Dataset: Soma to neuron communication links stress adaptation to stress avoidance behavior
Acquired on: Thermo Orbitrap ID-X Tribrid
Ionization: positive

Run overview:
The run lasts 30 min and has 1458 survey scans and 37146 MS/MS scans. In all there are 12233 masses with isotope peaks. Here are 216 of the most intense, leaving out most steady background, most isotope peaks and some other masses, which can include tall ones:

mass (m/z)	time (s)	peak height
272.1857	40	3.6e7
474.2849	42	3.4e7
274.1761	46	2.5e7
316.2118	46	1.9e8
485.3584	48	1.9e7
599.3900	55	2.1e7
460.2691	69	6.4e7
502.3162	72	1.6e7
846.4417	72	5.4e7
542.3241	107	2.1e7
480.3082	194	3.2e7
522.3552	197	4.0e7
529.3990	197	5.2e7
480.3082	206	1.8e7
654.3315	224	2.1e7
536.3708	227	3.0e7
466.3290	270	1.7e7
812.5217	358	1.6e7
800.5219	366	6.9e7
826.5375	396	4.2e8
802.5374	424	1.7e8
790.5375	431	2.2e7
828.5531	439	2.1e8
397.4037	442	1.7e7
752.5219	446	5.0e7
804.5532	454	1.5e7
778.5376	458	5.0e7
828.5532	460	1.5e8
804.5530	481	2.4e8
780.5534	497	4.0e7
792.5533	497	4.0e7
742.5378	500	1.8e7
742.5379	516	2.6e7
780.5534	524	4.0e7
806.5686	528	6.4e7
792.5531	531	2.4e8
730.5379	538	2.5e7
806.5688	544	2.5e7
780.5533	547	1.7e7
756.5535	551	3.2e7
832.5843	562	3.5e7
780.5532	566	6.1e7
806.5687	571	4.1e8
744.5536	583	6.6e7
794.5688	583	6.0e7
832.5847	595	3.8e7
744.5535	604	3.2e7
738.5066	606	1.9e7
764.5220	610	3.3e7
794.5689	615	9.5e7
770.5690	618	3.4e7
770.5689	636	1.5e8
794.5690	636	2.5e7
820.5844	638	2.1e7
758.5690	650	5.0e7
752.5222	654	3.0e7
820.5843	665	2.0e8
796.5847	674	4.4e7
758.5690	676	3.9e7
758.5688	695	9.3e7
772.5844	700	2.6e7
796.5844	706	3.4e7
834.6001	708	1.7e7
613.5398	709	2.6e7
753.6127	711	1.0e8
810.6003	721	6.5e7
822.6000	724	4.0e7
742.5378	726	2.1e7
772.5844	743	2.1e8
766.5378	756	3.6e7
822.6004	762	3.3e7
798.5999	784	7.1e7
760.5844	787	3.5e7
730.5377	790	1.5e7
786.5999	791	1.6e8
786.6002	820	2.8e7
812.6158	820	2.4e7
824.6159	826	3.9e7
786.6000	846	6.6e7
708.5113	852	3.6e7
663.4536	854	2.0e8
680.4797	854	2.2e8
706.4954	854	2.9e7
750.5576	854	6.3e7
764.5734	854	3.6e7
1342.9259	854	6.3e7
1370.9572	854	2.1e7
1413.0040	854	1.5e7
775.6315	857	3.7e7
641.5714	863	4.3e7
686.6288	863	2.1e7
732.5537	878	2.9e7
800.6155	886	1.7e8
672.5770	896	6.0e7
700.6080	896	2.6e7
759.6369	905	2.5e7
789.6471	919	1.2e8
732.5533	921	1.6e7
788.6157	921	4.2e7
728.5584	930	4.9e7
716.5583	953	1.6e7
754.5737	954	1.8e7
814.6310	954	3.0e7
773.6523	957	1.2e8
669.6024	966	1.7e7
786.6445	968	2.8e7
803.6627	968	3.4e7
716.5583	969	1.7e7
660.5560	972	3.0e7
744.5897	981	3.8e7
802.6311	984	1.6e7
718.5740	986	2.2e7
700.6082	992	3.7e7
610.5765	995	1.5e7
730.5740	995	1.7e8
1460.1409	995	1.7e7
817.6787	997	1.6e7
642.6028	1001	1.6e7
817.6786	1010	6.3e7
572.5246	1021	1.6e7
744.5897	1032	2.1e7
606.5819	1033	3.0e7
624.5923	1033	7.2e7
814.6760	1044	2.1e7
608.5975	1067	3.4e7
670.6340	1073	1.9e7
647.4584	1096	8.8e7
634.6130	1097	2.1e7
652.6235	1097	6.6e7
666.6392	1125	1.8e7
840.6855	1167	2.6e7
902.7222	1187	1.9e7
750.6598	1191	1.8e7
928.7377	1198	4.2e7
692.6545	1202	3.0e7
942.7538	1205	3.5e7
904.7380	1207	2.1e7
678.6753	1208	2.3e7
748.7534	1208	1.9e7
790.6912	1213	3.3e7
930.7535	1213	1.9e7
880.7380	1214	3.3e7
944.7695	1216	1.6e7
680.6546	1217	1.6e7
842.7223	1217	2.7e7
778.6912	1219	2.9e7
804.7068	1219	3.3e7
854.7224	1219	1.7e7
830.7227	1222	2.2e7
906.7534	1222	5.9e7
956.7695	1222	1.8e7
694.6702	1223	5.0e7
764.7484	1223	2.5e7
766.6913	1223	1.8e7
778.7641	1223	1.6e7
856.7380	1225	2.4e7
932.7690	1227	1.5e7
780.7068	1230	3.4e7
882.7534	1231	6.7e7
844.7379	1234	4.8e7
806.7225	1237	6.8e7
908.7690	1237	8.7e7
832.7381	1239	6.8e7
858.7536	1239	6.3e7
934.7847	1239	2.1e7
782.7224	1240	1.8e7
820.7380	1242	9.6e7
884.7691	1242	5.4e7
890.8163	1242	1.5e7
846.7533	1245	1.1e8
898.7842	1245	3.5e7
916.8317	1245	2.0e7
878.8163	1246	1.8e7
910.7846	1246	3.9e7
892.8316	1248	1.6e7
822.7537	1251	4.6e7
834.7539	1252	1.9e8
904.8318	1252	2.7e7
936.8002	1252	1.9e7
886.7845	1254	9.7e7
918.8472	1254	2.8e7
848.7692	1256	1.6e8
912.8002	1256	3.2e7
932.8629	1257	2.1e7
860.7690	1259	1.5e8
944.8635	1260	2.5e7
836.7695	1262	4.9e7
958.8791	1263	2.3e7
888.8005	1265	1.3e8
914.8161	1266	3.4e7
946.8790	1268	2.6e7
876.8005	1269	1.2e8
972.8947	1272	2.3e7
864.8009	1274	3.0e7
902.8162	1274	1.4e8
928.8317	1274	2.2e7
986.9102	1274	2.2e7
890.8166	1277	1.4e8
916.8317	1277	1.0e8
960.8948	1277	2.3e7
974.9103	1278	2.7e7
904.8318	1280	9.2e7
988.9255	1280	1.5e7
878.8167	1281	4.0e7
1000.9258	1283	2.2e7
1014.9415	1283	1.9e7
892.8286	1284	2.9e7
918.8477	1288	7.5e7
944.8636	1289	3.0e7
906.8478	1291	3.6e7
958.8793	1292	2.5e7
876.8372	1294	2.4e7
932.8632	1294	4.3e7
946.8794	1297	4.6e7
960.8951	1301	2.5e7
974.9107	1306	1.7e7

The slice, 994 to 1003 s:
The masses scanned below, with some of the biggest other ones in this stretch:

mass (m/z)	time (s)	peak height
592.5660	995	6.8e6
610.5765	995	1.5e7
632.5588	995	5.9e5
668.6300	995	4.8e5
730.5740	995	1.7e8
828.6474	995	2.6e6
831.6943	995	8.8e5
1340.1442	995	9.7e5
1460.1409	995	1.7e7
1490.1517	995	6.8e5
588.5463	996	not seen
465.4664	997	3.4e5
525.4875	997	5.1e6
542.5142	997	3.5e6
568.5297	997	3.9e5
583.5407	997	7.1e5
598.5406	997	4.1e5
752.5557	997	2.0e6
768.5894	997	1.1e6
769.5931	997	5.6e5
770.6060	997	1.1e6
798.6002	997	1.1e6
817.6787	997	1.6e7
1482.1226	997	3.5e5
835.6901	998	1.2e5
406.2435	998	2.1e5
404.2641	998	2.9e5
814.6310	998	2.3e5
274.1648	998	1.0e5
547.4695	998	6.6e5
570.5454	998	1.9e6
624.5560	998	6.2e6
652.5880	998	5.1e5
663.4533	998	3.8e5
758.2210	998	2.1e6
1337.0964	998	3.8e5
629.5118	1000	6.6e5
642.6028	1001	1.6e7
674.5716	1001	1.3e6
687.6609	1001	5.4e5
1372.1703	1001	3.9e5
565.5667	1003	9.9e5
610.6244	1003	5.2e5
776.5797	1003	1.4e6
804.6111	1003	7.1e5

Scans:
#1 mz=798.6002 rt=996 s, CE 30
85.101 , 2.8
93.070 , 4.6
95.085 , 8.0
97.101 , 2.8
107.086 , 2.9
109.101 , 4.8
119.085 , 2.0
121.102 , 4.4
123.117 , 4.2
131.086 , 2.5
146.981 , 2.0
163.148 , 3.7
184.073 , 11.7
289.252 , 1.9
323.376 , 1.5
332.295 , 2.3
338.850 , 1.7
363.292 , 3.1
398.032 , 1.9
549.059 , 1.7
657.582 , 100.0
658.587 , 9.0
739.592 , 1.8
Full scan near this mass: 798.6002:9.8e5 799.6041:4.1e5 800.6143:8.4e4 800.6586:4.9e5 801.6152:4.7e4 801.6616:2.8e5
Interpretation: Composition C45H85NO8P+; not identified further. Likely class: Glycerophospholipids.
Peak formulas, by exact mass: 93.070 C7H9+; 95.085 C7H11+; 109.101 C8H13+; 121.102 C9H13+; 123.117 C9H15+; 184.073 C5H15NO4P+; 657.582 C43H77O4+ loss of C2H8NO4P

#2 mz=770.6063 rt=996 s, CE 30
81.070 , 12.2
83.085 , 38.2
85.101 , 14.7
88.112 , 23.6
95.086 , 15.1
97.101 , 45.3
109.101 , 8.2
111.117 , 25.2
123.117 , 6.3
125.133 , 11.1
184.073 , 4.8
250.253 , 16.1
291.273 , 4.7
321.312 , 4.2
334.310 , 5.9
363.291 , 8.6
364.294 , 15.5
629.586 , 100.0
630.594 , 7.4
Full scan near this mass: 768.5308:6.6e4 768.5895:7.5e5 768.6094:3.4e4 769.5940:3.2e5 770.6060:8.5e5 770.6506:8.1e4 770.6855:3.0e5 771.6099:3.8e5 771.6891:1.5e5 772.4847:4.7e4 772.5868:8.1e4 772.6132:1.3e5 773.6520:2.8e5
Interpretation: Ion C44H85NO7P+, likely [M+H]+ of C44H84NO7P; structure open. Likely class: Glycerophospholipids.
Peak formulas, by exact mass: 81.070 C6H9+; 83.085 C6H11+; 85.101 C6H13+; 88.112 C5H14N+; 95.086 C7H11+; 97.101 C7H13+; 109.101 C8H13+; 111.117 C8H15+; 123.117 C9H15+; 125.133 C9H17+; 184.073 C5H15NO4P+; 250.253 C17H32N+; 334.310 C22H40NO+; 629.586 C42H77O3+ loss of C2H8NO4P; 630.594 C38H81NO3P+ loss of C6H4O4

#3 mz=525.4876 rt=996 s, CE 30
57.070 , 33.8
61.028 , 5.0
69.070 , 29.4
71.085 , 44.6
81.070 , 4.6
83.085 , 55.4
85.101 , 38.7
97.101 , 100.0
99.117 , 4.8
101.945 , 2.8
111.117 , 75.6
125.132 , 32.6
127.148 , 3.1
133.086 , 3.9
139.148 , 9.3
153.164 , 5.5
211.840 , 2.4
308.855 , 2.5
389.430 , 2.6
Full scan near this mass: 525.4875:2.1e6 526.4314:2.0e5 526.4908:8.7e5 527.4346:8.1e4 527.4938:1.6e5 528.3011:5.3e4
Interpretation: Composition C33H65O4+; not identified further. This ion alone may not settle the call.
Peak formulas, by exact mass: 57.070 C4H9+; 61.028 C2H5O2+; 69.070 C5H9+; 71.085 C5H11+; 81.070 C6H9+; 83.085 C6H11+; 85.101 C6H13+; 97.101 C7H13+; 99.117 C7H15+; 111.117 C8H15+; 125.132 C9H17+; 139.148 C10H19+; 153.164 C11H21+

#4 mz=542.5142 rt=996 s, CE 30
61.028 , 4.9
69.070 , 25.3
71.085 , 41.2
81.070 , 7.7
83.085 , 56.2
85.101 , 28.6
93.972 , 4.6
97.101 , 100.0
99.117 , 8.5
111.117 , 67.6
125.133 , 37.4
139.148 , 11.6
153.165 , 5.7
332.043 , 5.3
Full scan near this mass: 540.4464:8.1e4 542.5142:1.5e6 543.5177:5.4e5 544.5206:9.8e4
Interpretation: Elutes with scan 3, and together they fit one molecule, C33H64O4, as [M+H]+ there and [M+NH4]+ here. So this ion is probably C33H68NO4+.
Peak formulas, by exact mass: 61.028 C2H5O2+; 69.070 C5H9+; 71.085 C5H11+; 81.070 C6H9+; 83.085 C6H11+; 85.101 C6H13+; 97.101 C7H13+; 99.117 C7H15+; 111.117 C8H15+; 125.133 C9H17+; 139.148 C10H19+

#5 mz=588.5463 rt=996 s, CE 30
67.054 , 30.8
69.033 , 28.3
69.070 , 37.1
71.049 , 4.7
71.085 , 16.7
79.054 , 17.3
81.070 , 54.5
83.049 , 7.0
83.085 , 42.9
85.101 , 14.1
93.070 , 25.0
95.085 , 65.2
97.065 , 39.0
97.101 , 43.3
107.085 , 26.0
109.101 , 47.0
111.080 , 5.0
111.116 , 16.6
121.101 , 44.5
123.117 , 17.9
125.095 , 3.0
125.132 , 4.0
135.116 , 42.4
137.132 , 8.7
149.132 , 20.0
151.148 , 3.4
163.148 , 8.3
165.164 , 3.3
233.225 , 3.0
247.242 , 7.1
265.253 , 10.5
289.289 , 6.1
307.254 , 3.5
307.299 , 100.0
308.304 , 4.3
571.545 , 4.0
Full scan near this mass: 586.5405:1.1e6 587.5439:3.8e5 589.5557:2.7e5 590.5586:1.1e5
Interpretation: Fragments with one fitting formula: 149.132 C11H17+, 137.132 C10H17+, 135.116 C10H15+, 123.117 C9H15+, 121.101 C9H13+, 111.116 C8H15+, 109.101 C8H13+, 107.085 C8H11+, 97.101 C7H13+, 97.065 C6H9O+, 95.085 C7H11+, 93.070 C7H9+, 85.101 C6H13+, 83.085 C6H11+, 83.049 C5H7O+, 81.070 C6H9+, 79.054 C6H7+, 71.085 C5H11+, 69.070 C5H9+, 69.033 C4H5O+, 67.054 C5H7+. Ranked ion formulas (unconfirmed): C37H70N3O2+, score 0.17.

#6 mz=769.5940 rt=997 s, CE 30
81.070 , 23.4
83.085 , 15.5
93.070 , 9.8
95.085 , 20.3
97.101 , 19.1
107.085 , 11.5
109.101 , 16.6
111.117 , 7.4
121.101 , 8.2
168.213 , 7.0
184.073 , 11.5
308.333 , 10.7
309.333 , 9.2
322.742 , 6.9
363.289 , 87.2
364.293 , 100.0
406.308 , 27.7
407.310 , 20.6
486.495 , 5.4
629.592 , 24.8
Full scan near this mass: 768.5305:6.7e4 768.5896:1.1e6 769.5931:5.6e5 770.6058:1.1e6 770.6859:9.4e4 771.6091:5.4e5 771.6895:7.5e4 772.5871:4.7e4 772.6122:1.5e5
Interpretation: Ion formula probably C44H83NO7P+. What was isolated is the M+1 isotope of that ion.

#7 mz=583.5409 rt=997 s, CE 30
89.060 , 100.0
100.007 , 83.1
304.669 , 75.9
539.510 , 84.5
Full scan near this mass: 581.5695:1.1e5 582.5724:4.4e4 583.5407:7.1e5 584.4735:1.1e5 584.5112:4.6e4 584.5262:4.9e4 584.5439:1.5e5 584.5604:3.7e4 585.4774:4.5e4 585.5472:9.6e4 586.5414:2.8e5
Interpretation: Composition C35H71N2O4+; not identified further. This ion alone may not settle the call.

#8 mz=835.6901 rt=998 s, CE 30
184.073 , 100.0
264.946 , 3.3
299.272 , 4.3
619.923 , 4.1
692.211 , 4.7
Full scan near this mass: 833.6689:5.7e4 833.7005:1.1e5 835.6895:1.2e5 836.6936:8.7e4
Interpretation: Ion formula probably C46H96N2O8P+.
Peak formulas, by exact mass: 184.073 C5H15NO4P+; 299.272 C22H35+

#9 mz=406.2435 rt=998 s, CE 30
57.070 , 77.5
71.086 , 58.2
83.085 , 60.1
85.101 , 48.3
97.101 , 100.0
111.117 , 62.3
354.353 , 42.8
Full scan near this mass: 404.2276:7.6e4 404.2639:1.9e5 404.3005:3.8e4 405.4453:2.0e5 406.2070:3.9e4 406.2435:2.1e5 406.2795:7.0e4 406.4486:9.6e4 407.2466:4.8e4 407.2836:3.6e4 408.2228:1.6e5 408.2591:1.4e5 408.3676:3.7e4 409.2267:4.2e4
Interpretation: Ion formula probably C19H36NO8+. This scan alone may not settle the call. The spectrum may be mixed.
Peak formulas, by exact mass: 57.070 C4H9+; 71.086 C5H11+; 83.085 C6H11+; 85.101 C6H13+; 97.101 C7H13+; 111.117 C8H15+

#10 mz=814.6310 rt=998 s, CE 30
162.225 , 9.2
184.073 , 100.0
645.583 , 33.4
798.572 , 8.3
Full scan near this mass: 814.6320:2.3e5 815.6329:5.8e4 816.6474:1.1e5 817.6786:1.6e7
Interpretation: Ion C46H89NO8P+, likely [M+H]+ of C46H88NO8P; structure open. Likely class: Glycerophospholipids.
Peak formulas, by exact mass: 184.073 C5H15NO4P+; 645.583 C45H75NO+•

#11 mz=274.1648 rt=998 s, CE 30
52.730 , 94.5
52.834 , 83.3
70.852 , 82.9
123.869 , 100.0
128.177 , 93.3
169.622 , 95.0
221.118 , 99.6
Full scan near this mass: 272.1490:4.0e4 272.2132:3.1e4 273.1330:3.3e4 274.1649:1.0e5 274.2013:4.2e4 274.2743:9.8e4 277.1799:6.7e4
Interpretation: Ion formula probably C13H24NO5+. This scan alone may not settle the call. The spectrum may be mixed.

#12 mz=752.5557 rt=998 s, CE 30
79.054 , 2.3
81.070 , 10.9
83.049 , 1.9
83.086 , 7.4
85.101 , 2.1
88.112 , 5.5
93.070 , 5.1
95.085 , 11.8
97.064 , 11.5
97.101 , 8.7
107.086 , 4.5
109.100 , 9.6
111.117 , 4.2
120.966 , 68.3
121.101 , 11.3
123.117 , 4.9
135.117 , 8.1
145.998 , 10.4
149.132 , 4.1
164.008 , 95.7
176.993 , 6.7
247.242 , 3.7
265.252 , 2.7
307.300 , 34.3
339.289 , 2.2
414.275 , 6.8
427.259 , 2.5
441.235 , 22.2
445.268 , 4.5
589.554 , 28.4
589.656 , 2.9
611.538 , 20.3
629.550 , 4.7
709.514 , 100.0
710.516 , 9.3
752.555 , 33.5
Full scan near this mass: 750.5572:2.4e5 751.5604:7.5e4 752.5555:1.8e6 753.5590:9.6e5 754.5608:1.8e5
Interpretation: Likely the lipid PE O-36:2 (C41H80NO7P, [M+Na]+). This ion alone may not settle the call.
Peak formulas, by exact mass: 81.070 C6H9+; 83.086 C6H11+; 88.112 C5H14N+; 93.070 C7H9+; 95.085 C7H11+; 97.064 C6H9O+; 97.101 C7H13+; 107.086 C8H11+; 109.100 C8H13+; 111.117 C8H15+; 121.101 C9H13+; 123.117 C9H15+; 135.117 C10H15+; 145.998 C2H6NNaO3P+; 149.132 C11H17+; 164.008 C2H8NNaO4P+; 176.993 C3H7NaO5P+; 307.300 C21H39O+; 414.275 C20H42NNaO4P+; 445.268 C21H43NaO6P+; 589.554 C39H73O3+ loss of C2H7NNaO4P; 611.538 C39H72NaO3+ loss of C2H8NO4P; 709.514 C39H75NaO7P+ loss of C2H5N; 752.555 precursor

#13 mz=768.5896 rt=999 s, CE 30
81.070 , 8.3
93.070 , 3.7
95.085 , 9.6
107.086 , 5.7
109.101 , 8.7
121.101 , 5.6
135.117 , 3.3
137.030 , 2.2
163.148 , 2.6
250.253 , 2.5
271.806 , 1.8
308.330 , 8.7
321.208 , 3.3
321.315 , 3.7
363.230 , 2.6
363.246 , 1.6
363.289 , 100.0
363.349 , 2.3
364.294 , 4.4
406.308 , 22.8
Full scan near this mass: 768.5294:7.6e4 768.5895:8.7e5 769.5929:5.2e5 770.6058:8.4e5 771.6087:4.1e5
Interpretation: Ion C44H83NO7P+, likely [M+H]+ of C44H82NO7P; structure open. Likely class: Glycerophospholipids.
Peak formulas, by exact mass: 81.070 C6H9+; 95.085 C7H11+; 107.086 C8H11+; 109.101 C8H13+; 121.101 C9H13+; 308.330 C21H42N+; 363.289 C23H39O3+

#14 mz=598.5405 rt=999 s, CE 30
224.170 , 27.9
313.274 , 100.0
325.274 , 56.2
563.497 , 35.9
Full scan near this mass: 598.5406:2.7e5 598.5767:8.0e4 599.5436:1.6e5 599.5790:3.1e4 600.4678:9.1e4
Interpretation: Composition C36H72NO5+; not identified further.

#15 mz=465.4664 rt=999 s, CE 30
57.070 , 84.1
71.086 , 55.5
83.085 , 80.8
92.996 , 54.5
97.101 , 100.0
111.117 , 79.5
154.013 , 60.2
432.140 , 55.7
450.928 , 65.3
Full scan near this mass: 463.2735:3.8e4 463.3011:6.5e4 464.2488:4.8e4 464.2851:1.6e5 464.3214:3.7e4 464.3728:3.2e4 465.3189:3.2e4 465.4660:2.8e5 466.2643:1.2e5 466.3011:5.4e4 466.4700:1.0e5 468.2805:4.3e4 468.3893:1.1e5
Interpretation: Tentatively the lipid FA 30:1 methyl ester (C31H60O2, [M+H]+).
Peak formulas, by exact mass: 57.070 C4H9+; 71.086 C5H11+; 83.085 C6H11+; 97.101 C7H13+; 111.117 C8H15+

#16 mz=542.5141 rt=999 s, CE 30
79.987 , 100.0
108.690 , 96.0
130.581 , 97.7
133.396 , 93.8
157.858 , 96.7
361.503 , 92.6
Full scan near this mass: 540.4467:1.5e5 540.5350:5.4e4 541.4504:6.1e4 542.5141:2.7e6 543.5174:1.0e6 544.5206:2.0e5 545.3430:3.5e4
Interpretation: Elutes with scan 3, and the two masses fit one molecule, C33H64O4, as [M+H]+ there and [M+NH4]+ here. The ion is then C33H68NO4+.

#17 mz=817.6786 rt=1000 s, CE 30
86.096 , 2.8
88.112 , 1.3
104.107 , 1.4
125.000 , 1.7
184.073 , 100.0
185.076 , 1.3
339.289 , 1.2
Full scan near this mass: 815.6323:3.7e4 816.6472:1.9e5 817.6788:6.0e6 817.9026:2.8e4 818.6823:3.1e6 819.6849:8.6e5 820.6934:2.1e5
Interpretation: Ion formula probably C46H94N2O7P+. This ion alone may not settle the call.
Peak formulas, by exact mass: 184.073 C5H15NO4P+

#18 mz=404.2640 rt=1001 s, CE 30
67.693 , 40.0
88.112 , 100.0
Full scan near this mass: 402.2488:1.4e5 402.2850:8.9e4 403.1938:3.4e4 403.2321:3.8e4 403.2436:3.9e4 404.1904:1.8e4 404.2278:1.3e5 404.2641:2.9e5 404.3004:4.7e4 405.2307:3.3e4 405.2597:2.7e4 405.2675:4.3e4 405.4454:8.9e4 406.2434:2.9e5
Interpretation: Ion formula probably C20H38NO7+. This scan alone may not settle the call.
Peak formulas, by exact mass: 88.112 C5H14N+

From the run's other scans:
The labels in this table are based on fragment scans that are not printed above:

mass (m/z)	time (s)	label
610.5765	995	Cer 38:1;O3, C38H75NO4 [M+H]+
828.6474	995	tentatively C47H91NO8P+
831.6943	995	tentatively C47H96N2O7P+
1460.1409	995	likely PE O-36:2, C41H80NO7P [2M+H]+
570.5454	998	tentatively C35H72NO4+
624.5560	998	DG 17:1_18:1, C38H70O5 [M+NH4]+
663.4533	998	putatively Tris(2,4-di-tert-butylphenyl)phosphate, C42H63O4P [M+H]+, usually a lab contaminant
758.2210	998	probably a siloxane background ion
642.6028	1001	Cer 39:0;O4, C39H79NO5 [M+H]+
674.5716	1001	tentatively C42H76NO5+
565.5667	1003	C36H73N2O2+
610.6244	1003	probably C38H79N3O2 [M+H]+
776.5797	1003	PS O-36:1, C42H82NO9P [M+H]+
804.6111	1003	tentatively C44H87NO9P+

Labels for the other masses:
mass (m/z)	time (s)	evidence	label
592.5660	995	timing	probably [M+H-H2O]+ of the molecule that gives 610.5765 (Cer 38:1;O3)
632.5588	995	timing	probably [M+Na]+ of the molecule that gives 610.5765 (Cer 38:1;O3)
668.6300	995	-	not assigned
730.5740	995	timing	probably [M+H]+ of the molecule that gives 752.5557 (likely PE O-36:2)
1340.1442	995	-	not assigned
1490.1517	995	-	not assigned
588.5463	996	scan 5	not assigned
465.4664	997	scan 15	tentatively FA 30:1 methyl ester, C31H60O2 [M+H]+
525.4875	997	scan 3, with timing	probably [M+H]+ of the molecule that gives 542.5142 (C33H64O4)
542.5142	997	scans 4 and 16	probably C33H64O4 [M+NH4]+
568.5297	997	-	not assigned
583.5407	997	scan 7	probably C35H71N2O4+
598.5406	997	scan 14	probably C36H72NO5+
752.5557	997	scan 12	likely PE O-36:2, C41H80NO7P [M+Na]+
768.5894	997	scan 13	probably C44H82NO7P [M+H]+
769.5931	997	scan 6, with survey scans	probably an isotope peak of 768.5894
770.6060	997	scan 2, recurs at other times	probably C44H84NO7P [M+H]+ (perhaps background, or a peak's tail)
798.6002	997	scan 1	C45H85NO8P+
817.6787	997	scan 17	tentatively C46H94N2O7P+
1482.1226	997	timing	probably [2M+Na]+ of the molecule that gives 752.5557 (likely PE O-36:2)
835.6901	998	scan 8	tentatively C46H96N2O8P+
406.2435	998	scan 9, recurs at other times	tentatively C19H36NO8+ (the spectrum may be mixed) (perhaps background, or a peak's tail)
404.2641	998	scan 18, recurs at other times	tentatively C20H38NO7+ (perhaps background, or a peak's tail)
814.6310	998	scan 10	probably C46H88NO8P [M+H]+
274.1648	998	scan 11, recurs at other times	tentatively C13H24NO5+ (the spectrum may be mixed) (perhaps background, or a peak's tail)
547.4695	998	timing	probably [M+Na]+ of the molecule that gives 542.5142 (C33H64O4)
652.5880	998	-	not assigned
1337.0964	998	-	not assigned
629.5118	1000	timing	probably [M+Na]+ of the molecule that gives 624.5560 (DG 17:1_18:1)
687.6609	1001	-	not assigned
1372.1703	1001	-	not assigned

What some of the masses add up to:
- At 995 s, 3 masses probably come from one molecule, Cer 38:1;O3 (C38H75NO4): 610.5765 [M+H]+, 632.5588 [M+Na]+ and 592.5660 [M+H-H2O]+.
- At 997 s, 3 masses probably come from one molecule, likely PE O-36:2 (C41H80NO7P): 752.5557 [M+Na]+, 730.5740 [M+H]+ and 1482.1226 [2M+Na]+.
- At 997 s, 3 masses probably come from one molecule, C33H64O4: 542.5142 [M+NH4]+, 525.4875 [M+H]+ and 547.4695 [M+Na]+.
- At 998 s, 2 masses probably come from one molecule, DG 17:1_18:1 (C38H70O5): 624.5560 [M+NH4]+ and 629.5118 [M+Na]+.